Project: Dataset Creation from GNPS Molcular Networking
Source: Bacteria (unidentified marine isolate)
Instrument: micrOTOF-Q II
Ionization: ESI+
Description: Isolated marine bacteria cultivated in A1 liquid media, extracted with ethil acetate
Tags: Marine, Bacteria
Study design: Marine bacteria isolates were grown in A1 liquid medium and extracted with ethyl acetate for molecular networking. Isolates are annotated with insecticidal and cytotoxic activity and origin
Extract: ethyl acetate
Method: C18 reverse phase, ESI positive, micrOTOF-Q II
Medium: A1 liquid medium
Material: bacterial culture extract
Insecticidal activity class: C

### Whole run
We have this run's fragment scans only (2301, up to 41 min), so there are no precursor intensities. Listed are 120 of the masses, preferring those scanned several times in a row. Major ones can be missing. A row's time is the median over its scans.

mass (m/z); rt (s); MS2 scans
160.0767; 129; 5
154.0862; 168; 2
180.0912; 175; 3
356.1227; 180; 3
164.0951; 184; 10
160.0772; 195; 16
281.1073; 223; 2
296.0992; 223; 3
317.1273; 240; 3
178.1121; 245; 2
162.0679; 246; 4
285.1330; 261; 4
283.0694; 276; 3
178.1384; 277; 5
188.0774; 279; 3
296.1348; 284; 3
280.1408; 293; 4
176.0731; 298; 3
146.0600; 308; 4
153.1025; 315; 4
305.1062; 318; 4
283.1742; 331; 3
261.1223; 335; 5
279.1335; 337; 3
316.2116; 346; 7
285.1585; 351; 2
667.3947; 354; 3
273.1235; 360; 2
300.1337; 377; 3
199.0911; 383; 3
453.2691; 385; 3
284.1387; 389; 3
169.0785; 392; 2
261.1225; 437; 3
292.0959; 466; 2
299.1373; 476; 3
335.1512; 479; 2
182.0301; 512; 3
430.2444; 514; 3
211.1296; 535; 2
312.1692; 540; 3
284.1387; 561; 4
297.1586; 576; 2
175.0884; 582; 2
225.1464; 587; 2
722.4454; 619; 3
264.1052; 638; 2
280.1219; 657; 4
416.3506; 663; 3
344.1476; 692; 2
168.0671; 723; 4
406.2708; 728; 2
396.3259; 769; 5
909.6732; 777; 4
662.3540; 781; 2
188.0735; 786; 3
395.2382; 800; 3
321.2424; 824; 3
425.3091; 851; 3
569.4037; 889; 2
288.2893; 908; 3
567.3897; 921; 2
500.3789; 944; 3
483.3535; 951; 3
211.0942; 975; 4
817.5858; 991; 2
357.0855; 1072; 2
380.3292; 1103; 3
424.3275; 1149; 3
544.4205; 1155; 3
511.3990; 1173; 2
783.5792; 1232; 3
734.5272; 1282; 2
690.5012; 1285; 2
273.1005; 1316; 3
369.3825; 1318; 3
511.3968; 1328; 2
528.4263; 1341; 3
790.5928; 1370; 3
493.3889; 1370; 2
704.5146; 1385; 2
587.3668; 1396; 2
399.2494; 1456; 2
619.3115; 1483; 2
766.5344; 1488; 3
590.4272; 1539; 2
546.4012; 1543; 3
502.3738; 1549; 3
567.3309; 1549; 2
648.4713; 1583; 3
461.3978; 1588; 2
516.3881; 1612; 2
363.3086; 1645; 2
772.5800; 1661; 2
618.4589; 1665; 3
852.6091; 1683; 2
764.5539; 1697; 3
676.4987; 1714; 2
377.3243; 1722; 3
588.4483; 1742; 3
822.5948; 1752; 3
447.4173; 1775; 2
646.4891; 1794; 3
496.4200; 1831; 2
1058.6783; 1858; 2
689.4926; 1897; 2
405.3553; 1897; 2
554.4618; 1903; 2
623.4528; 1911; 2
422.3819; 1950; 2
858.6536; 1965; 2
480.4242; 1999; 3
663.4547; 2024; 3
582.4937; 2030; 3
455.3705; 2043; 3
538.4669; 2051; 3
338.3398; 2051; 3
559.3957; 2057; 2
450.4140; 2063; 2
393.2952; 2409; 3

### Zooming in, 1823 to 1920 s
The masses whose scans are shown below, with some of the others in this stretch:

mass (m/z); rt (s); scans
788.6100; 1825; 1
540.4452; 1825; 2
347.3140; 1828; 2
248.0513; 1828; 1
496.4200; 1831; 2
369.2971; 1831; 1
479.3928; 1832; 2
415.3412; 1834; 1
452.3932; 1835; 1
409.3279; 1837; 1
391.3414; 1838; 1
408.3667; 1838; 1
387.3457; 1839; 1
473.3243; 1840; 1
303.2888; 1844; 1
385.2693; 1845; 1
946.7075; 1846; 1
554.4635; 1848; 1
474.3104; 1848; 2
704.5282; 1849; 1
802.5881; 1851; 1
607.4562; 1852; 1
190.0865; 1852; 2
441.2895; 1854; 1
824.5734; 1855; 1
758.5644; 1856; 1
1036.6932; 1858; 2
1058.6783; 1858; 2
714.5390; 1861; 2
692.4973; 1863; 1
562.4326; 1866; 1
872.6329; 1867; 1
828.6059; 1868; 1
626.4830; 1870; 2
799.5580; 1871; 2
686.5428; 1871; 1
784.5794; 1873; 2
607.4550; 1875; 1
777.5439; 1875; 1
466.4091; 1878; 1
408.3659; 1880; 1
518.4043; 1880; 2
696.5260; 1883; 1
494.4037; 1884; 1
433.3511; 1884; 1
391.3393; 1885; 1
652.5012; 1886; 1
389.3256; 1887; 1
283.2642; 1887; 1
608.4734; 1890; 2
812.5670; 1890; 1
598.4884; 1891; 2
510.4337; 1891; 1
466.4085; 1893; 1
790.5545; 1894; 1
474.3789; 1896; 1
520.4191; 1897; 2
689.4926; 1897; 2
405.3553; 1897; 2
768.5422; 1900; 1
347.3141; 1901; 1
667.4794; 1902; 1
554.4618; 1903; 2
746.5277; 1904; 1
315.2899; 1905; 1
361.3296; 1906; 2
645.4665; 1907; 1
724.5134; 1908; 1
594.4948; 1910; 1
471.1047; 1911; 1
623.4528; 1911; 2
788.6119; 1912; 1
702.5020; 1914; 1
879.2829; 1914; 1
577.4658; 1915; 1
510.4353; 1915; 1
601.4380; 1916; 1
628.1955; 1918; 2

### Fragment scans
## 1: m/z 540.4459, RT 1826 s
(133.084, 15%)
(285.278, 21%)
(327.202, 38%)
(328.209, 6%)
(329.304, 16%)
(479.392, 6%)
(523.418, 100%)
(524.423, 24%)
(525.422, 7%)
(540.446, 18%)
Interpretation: [M+NH4]+ of C28H58O8; a weak lead is CCCCCCCCCCCCCCOCCOCCOCCOCCOCCOCCOCCO or something close to it. Likely class: Organooxygen compounds.
Annotated peaks:
- 285.278 C18H37O2+
- 327.202 C14H31O8+
- 479.392 C26H55O7+ (C2H7NO lost)
- 523.418 C28H59O8+ (NH3 lost)
- 540.446 C28H62NO8+ (precursor)

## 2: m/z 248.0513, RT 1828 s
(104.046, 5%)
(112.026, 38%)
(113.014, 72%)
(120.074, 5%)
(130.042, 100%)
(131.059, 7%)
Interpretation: Formula candidates: C5H15NO8P+ 0.13. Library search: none.

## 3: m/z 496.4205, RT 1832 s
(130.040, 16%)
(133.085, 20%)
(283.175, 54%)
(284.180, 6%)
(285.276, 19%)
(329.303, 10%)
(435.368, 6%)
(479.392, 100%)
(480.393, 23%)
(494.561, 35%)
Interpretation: Likely formula C26H54O7 ([M+NH4]+, ion C26H58NO7+). Likely class: Organooxygen compounds.
Ranked candidates for C26H54O7 [M+NH4]+:
- 3,6,9,12,15,18-Hexaoxadotriacontan-1-ol, CCCCCCCCCCCCCCOCCOCCOCCOCCOCCOCCO (48%)
- none of these (52%)
Annotated peaks:
- 283.175 C12H27O7+
- 435.368 C24H51O6+ (C2H7NO lost)
- 479.392 C26H55O7+ (NH3 lost)

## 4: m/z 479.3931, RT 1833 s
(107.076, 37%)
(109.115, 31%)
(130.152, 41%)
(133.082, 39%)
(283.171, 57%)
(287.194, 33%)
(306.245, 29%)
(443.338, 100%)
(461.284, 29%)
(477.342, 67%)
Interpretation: Elutes with scan 3, and the two masses fit one molecule, C26H54O7, as [M+NH4]+ there and [M+H]+ here. So this ion is probably C26H55O7+.

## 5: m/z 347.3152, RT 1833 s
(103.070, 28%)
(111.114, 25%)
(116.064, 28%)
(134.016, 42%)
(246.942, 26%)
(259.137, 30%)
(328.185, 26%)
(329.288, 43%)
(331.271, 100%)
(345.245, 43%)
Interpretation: Best ion formula, uncertain: C20H43O4+. A better scan would help confirm this. Much of the strong signal is not assigned to this ion.

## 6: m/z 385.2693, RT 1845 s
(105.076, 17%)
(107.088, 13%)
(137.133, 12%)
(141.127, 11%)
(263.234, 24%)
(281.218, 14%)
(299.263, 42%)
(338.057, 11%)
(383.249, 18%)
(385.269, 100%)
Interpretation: By mass alone: 137.133 C10H17+. No confident formula. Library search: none.

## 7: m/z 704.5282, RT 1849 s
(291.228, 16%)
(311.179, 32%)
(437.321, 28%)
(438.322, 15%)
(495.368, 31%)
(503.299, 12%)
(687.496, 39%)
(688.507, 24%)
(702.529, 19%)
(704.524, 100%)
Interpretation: Losses from the precursor: NH3 to 687.496. Formula candidates: C38H75NO8P+ 0.14. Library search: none.

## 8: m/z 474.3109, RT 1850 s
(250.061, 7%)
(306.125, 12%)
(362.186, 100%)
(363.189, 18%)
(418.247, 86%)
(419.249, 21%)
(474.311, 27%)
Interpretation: Best ion formula, uncertain: C28H45NO3P+.
Ranked candidates for C28H44NO3P [M+H]+:
- CC(C)(C)c1ccc(OP(N)(=O)Oc2ccc(C(C)(C)C)cc2C(C)(C)C)c(C(C)(C)C)c1 (in silico) (13%)
- none of these (87%)
Annotated peaks:
- 306.125 C16H21NO3P+
- 362.186 C20H29NO3P+
- 418.247 C24H37NO3P+ (C4H8 lost)
- 474.311 C28H45NO3P+ (precursor)

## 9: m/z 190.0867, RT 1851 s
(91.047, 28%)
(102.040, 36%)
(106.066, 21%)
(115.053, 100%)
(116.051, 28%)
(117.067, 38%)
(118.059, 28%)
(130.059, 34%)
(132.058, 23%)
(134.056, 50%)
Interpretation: Likely formula C11H11NO2 ([M+H]+, ion C11H12NO2+). Much of the strong signal is not assigned to this ion.

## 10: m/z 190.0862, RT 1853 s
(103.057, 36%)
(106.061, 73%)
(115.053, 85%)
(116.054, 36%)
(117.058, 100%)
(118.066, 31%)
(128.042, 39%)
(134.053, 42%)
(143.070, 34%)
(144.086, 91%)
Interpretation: Likely formula C11H11NO2 ([M+H]+, ion C11H12NO2+). Much of the strong signal is not assigned to this ion.

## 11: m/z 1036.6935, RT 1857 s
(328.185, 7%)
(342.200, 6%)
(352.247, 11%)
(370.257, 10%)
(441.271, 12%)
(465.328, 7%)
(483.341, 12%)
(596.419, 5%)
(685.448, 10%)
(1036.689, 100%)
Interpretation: [M+H]+ of C53H93N7O13; a weak lead is Pumilacidin B, CC(C)CCCCCCCCCC1CC(=O)NC(CCC(=O)O)C(=O)NC(CC(C)C)C(=O)NC(CC(C)C)C(=O)NC(CC(C)C)C(=O)NC(CC(=O)O)C(=O)NC(CC(C)C)C(=O)NC(C(C)C)C(=O)O1 or something close to it.

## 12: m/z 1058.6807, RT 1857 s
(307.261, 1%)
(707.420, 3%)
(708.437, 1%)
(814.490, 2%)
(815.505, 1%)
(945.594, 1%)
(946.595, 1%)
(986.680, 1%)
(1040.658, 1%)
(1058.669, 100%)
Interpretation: Appears at about the same time as scan 11, and the two masses fit one molecule, C53H93N7O13, as [M+H]+ there and [M+Na]+ here. So this ion is probably C53H93N7NaO13+.
Annotated peaks:
- 1040.658 C53H91N7NaO12+ (H2O lost)
- 1058.669 C53H93N7NaO13+ (precursor)

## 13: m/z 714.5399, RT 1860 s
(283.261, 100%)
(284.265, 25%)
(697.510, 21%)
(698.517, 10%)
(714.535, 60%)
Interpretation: Likely CCCCCCCCCCCCCCCC(=O)OCCOCCOCCOCCOCCOCCOCCOCCOCCOCCO or a close isomer (C36H72O12, [M+NH4]+). Likely class: Fatty Acyls.
Annotated peaks:
- 283.261 C18H35O2+
- 697.510 C36H73O12+ (NH3 lost)
- 714.535 C36H76NO12+ (precursor)

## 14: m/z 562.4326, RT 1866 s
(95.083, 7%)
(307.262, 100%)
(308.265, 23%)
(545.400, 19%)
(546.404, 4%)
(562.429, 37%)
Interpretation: [M+NH4]+ of C30H56O8; a weak lead is CCCCCC=CCC=CCCCCCCCC(=O)OCCOCCOCCOCCOCCOCCO or something close to it. Likely class: Fatty Acyls.
Annotated peaks:
- 307.262 C20H35O2+
- 545.400 C30H57O8+ (NH3 lost)
- 562.429 C30H60NO8+ (precursor)

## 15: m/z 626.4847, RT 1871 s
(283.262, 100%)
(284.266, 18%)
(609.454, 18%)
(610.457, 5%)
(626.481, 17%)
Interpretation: Likely CCCCCCCCCCCCCCCC(=O)OCCOCCOCCOCCOCCOCCOCCOCCO or a close isomer (C32H64O10, [M+NH4]+).
Annotated peaks:
- 283.262 C18H35O2+
- 609.454 C32H65O10+ (NH3 lost)
- 626.481 C32H68NO10+ (precursor)

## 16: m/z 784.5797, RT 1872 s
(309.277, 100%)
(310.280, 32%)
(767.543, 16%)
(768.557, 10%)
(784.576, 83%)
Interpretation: Likely formula C40H78O13 ([M+NH4]+, ion C40H82NO13+).
Ranked candidates for C40H78O13 [M+NH4]+:
- CCCCCCCCC=CCCCCCCCC(=O)OCCOCCOCCOCCOCCOCCOCCOCCOCCOCCOCCO (in silico) (20%)
- none of these (80%)
Annotated peaks:
- 309.277 C20H37O2+
- 767.543 C40H79O13+ (NH3 lost)
- 784.576 C40H82NO13+ (precursor)

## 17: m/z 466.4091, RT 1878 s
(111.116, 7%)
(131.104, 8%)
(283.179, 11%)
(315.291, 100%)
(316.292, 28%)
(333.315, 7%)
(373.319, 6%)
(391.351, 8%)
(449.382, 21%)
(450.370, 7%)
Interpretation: Losses from the precursor: NH3 to 449.382. By mass alone: 111.116 C8H15+. No confident formula. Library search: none.

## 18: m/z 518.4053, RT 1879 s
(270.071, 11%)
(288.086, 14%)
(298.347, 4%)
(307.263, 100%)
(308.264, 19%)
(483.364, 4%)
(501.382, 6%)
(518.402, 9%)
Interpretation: Likely formula C28H52O7 ([M+NH4]+, ion C28H56NO7+). Much of the strong signal is not assigned to this ion.

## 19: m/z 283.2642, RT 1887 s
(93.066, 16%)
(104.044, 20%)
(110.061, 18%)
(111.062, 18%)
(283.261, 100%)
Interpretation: Best ion formula, uncertain: C18H35O2+.

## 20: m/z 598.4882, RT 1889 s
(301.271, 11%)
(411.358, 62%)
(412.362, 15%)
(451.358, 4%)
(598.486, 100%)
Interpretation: Best ion formula, uncertain: C31H68NO9+.

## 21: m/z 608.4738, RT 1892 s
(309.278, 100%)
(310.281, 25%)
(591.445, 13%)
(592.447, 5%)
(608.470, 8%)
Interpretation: Likely formula C32H62O9 ([M+NH4]+, ion C32H66NO9+). Likely class: Fatty Acyls.
Ranked candidates for C32H62O9 [M+NH4]+:
- CCCCCCCCC=CCCCCCCCC(=O)OCCOCCOCCOCCOCCOCCOCCO (in silico) (17%)
- none of these (83%)
Annotated peaks:
- 309.278 C20H37O2+
- 591.445 C32H63O9+ (NH3 lost)
- 608.470 C32H66NO9+ (precursor)

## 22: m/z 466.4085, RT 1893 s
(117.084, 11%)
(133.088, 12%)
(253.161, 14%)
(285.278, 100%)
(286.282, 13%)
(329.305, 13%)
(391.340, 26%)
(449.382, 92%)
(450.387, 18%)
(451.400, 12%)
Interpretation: Losses from the precursor: NH3 to 449.382. No confident formula. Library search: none.

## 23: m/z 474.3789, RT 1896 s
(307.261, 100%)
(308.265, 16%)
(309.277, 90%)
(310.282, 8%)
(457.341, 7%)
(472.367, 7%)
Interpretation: Best ion formula, uncertain: C26H52NO6+. Another ion of the same compound would help confirm this. Much of the strong signal is not assigned to this ion.

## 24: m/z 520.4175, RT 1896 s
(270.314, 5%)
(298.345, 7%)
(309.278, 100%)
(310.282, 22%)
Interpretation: Likely formula C28H54O7 ([M+NH4]+, ion C28H58NO7+). Much of the strong signal is not assigned to this ion.

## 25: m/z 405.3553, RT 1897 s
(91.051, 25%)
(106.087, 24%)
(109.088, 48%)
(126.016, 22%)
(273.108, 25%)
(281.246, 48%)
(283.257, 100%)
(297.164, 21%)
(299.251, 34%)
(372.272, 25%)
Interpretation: By mass alone: 106.087 C4H12NO2+. No confident formula. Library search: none.

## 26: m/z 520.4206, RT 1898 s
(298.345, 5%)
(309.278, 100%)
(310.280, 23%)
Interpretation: Likely formula C28H54O7 ([M+NH4]+, ion C28H58NO7+). Much of the strong signal is not assigned to this ion.

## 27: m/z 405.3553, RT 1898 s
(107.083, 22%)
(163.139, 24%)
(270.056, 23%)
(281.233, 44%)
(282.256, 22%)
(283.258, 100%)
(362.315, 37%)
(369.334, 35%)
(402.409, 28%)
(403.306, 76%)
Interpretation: Losses from the precursor: 2 H2O to 369.334. No confident formula. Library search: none.

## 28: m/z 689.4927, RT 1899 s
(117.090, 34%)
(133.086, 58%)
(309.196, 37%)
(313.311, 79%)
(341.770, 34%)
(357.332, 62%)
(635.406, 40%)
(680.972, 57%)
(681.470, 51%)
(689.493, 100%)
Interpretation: Best ion formula, uncertain: C36H74KO9+.

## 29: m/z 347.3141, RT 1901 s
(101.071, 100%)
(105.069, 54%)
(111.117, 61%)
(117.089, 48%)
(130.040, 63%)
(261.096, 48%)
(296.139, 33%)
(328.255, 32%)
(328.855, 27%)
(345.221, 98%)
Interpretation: Best ion formula, uncertain: C20H43O4+. Another ion of the same compound would help confirm this. Much of the strong signal is not assigned to this ion.

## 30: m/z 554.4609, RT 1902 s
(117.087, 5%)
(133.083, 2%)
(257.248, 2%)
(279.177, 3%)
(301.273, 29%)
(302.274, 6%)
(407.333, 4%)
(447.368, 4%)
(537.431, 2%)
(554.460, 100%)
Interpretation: Likely formula C29H60O8 ([M+NH4]+, ion C29H64NO8+).
Annotated peaks:
- 257.248 C16H33O2+
- 279.177 C13H27O6+
- 301.273 C18H37O3+
- 407.333 C22H47O6+
- 537.431 C29H61O8+ (NH3 lost)
- 554.460 C29H64NO8+ (precursor)

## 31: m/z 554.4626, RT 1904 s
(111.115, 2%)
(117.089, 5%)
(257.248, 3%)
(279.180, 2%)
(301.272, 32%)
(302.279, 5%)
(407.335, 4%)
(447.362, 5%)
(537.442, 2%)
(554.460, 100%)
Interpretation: Likely formula C29H60O8 ([M+NH4]+, ion C29H64NO8+).
Annotated peaks:
- 111.115 C8H15+
- 117.089 C6H13O2+
- 257.248 C16H33O2+
- 279.180 C13H27O6+
- 301.272 C18H37O3+
- 407.335 C22H47O6+
- 554.460 C29H64NO8+ (precursor)

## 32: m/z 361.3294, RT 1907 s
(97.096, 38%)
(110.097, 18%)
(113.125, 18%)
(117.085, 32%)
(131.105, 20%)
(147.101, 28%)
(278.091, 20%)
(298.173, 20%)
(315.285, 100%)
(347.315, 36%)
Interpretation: Losses from the precursor: C2H6O to 315.285. By mass alone: 110.097 C7H12N+. No confident formula. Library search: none.

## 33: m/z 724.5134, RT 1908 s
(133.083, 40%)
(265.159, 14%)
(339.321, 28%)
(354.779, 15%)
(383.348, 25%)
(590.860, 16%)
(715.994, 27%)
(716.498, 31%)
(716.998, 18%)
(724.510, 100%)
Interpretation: No confident formula. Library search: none.

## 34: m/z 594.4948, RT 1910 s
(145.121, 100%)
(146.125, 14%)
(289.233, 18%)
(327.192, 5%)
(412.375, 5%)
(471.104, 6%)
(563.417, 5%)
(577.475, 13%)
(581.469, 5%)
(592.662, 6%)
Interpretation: Likely formula C32H64O8 ([M+NH4]+, ion C32H68NO8+). Likely class: Organooxygen compounds. A better scan would help confirm this.
Ranked candidates for C32H64O8 [M+NH4]+:
- 1,6,11,16,21,26,31,36-octaoxacyclotetracontane, C1CCOCCCCOCCCCOCCCCOCCCCOCCCCOCCCCOCCCCOC1 (34%)
- none of these (66%)
Annotated peaks:
- 145.121 C8H17O2+
- 289.233 C16H33O4+

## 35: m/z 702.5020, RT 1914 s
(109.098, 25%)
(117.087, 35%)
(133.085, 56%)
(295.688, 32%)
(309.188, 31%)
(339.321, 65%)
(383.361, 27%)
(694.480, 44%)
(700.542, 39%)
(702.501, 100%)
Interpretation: No confident formula. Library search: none.

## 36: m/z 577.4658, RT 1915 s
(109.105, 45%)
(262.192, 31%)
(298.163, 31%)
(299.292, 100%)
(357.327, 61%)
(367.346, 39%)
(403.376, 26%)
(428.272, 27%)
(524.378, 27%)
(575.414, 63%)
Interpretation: Best ion formula, uncertain: C32H65O8+. Another ion of the same compound would help confirm this. Much of the strong signal is not assigned to this ion.

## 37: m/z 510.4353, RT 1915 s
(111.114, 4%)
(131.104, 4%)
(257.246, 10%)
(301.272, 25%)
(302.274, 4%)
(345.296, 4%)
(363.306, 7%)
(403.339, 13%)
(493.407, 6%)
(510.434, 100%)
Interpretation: Likely formula C27H56O7 ([M+NH4]+, ion C27H60NO7+).

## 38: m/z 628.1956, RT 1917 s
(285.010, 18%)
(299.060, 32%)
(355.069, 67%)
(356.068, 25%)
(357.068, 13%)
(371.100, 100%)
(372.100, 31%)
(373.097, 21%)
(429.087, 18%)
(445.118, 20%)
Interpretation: Reads as siloxane background ion.

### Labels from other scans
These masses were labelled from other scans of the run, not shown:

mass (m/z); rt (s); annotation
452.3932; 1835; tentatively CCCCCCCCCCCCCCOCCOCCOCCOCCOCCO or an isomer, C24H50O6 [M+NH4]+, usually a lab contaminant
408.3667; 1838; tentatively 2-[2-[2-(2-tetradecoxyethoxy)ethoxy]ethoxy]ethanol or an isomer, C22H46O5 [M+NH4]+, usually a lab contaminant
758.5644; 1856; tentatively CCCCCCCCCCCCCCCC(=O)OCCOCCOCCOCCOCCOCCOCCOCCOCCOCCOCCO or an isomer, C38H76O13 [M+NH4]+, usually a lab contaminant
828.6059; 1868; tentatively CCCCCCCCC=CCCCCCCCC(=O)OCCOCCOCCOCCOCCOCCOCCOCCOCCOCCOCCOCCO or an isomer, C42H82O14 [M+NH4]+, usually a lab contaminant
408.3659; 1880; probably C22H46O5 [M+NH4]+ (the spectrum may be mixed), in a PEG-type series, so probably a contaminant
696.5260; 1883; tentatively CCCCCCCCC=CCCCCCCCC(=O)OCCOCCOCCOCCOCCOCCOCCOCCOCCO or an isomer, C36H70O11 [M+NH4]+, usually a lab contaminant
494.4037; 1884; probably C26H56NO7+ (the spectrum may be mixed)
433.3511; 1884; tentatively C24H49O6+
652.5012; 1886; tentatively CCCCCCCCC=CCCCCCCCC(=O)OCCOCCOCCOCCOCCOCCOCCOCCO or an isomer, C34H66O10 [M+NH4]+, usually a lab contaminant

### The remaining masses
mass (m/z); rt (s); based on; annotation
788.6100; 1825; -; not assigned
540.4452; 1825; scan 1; tentatively CCCCCCCCCCCCCCOCCOCCOCCOCCOCCOCCOCCO or an isomer, C28H58O8 [M+NH4]+, usually a lab contaminant
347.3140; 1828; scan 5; tentatively C20H43O4+ (the spectrum may be mixed), in a PEG-type series, so probably a contaminant
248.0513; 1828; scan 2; not assigned
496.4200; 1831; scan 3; probably C26H54O7 [M+NH4]+, in a PEG-type series, so probably a contaminant
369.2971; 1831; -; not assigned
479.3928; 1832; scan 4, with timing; probably [M+H]+ of the molecule that gives 496.4200 (C26H54O7), in a PEG-type series, so probably a contaminant
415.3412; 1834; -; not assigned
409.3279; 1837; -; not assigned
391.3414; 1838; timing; probably [M+H]+ of the molecule that gives 408.3667 (C22H46O5), usually a lab contaminant
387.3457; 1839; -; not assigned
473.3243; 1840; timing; probably [M+K]+ of the molecule that gives 452.3932 (tentatively CCCCCCCCCCCCCCOCCOCCOCCOCCOCCO or an isomer), usually a lab contaminant
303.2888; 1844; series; likely an ethoxylated polymer, in a series with steps of C2H4O
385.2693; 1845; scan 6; not assigned
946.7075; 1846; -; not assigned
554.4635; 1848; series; likely an ethoxylated polymer, in a series with steps of C2H4O
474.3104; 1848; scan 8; tentatively C28H45NO3P+
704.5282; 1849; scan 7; not assigned
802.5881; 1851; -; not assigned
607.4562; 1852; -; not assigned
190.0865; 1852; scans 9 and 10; probably C11H11NO2 [M+H]+ (the spectrum may be mixed)
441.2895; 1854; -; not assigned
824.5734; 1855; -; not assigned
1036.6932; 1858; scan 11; tentatively Pumilacidin B or an isomer, C53H93N7O13 [M+H]+
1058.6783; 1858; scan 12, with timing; probably [M+Na]+ of the molecule that gives 1036.6932 (tentatively Pumilacidin B or an isomer)
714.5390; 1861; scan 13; likely CCCCCCCCCCCCCCCC(=O)OCCOCCOCCOCCOCCOCCOCCOCCOCCOCCO or an isomer, C36H72O12 [M+NH4]+, usually a lab contaminant
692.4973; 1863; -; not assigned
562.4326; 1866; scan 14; tentatively CCCCCC=CCC=CCCCCCCCC(=O)OCCOCCOCCOCCOCCOCCO or an isomer, C30H56O8 [M+NH4]+, usually a lab contaminant
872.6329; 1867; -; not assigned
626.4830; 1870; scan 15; likely CCCCCCCCCCCCCCCC(=O)OCCOCCOCCOCCOCCOCCOCCOCCO or an isomer, C32H64O10 [M+NH4]+, usually a lab contaminant
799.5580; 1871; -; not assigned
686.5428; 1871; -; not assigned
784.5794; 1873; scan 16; probably C40H78O13 [M+NH4]+
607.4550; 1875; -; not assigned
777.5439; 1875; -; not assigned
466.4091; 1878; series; likely an ethoxylated polymer, in a series with steps of C2H4O
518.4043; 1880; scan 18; probably C28H52O7 [M+NH4]+ (the spectrum may be mixed)
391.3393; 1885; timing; probably [M+H]+ of the molecule that gives 408.3659 (C22H46O5), in a PEG-type series, so probably a contaminant
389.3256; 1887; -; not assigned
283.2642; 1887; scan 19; tentatively C18H35O2+
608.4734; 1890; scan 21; probably C32H62O9 [M+NH4]+
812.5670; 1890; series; likely an ethoxylated polymer, in a series with steps of C2H4O
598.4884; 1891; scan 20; tentatively C31H68NO9+, in a PEG-type series, so probably a contaminant
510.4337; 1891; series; likely an ethoxylated polymer, in a series with steps of C2H4O
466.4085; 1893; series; likely an ethoxylated polymer, in a series with steps of C2H4O
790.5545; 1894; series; likely an ethoxylated polymer, in a series with steps of C2H4O
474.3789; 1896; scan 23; tentatively C26H52NO6+ (the spectrum may be mixed)
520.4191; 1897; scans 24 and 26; probably C28H54O7 [M+NH4]+ (the spectrum may be mixed)
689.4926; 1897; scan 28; tentatively C36H74KO9+, in a PEG-type series, so probably a contaminant
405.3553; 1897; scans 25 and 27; not assigned
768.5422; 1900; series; likely an ethoxylated polymer, in a series with steps of C2H4O
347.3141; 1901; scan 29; tentatively C20H43O4+ (the spectrum may be mixed), in a PEG-type series, so probably a contaminant
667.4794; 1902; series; likely an ethoxylated polymer, in a series with steps of C2H4O
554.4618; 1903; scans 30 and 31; probably C29H60O8 [M+NH4]+, in a PEG-type series, so probably a contaminant
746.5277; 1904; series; likely an ethoxylated polymer, in a series with steps of C2H4O
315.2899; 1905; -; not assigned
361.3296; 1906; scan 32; not assigned
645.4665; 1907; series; likely an ethoxylated polymer, in a series with steps of C2H4O
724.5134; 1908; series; likely an ethoxylated polymer, in a series with steps of C2H4O
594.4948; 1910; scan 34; probably C32H64O8 [M+NH4]+, in a PEG-type series, so probably a contaminant
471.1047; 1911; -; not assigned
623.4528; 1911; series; likely an ethoxylated polymer, in a series with steps of C2H4O
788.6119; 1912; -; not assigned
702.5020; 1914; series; likely an ethoxylated polymer, in a series with steps of C2H4O
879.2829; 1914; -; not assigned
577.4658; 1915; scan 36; tentatively C32H65O8+ (the spectrum may be mixed)
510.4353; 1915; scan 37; probably C27H56O7 [M+NH4]+
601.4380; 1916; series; likely an ethoxylated polymer, in a series with steps of C2H4O
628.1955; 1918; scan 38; probably a siloxane background ion

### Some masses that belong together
- At 1831 s, 2 masses probably come from one molecule, C26H54O7, in a PEG-type series, so probably a contaminant: 496.4200 [M+NH4]+ and 479.3928 [M+H]+.
- At 1835 s, 2 masses probably come from one molecule, tentatively CCCCCCCCCCCCCCOCCOCCOCCOCCOCCO or an isomer (C24H50O6), usually a lab contaminant: 452.3932 [M+NH4]+ and 473.3243 [M+K]+.
- At 1838 s, 2 masses probably come from one molecule, tentatively 2-[2-[2-(2-tetradecoxyethoxy)ethoxy]ethoxy]ethanol or an isomer (C22H46O5), usually a lab contaminant: 408.3667 [M+NH4]+ and 391.3414 [M+H]+.
- At 1858 s, 2 masses probably come from one molecule, tentatively Pumilacidin B or an isomer (C53H93N7O13): 1036.6932 [M+H]+ and 1058.6783 [M+Na]+.
- At 1880 s, 2 masses probably come from one molecule, C22H46O5, in a PEG-type series, so probably a contaminant: 408.3659 [M+NH4]+ and 391.3393 [M+H]+.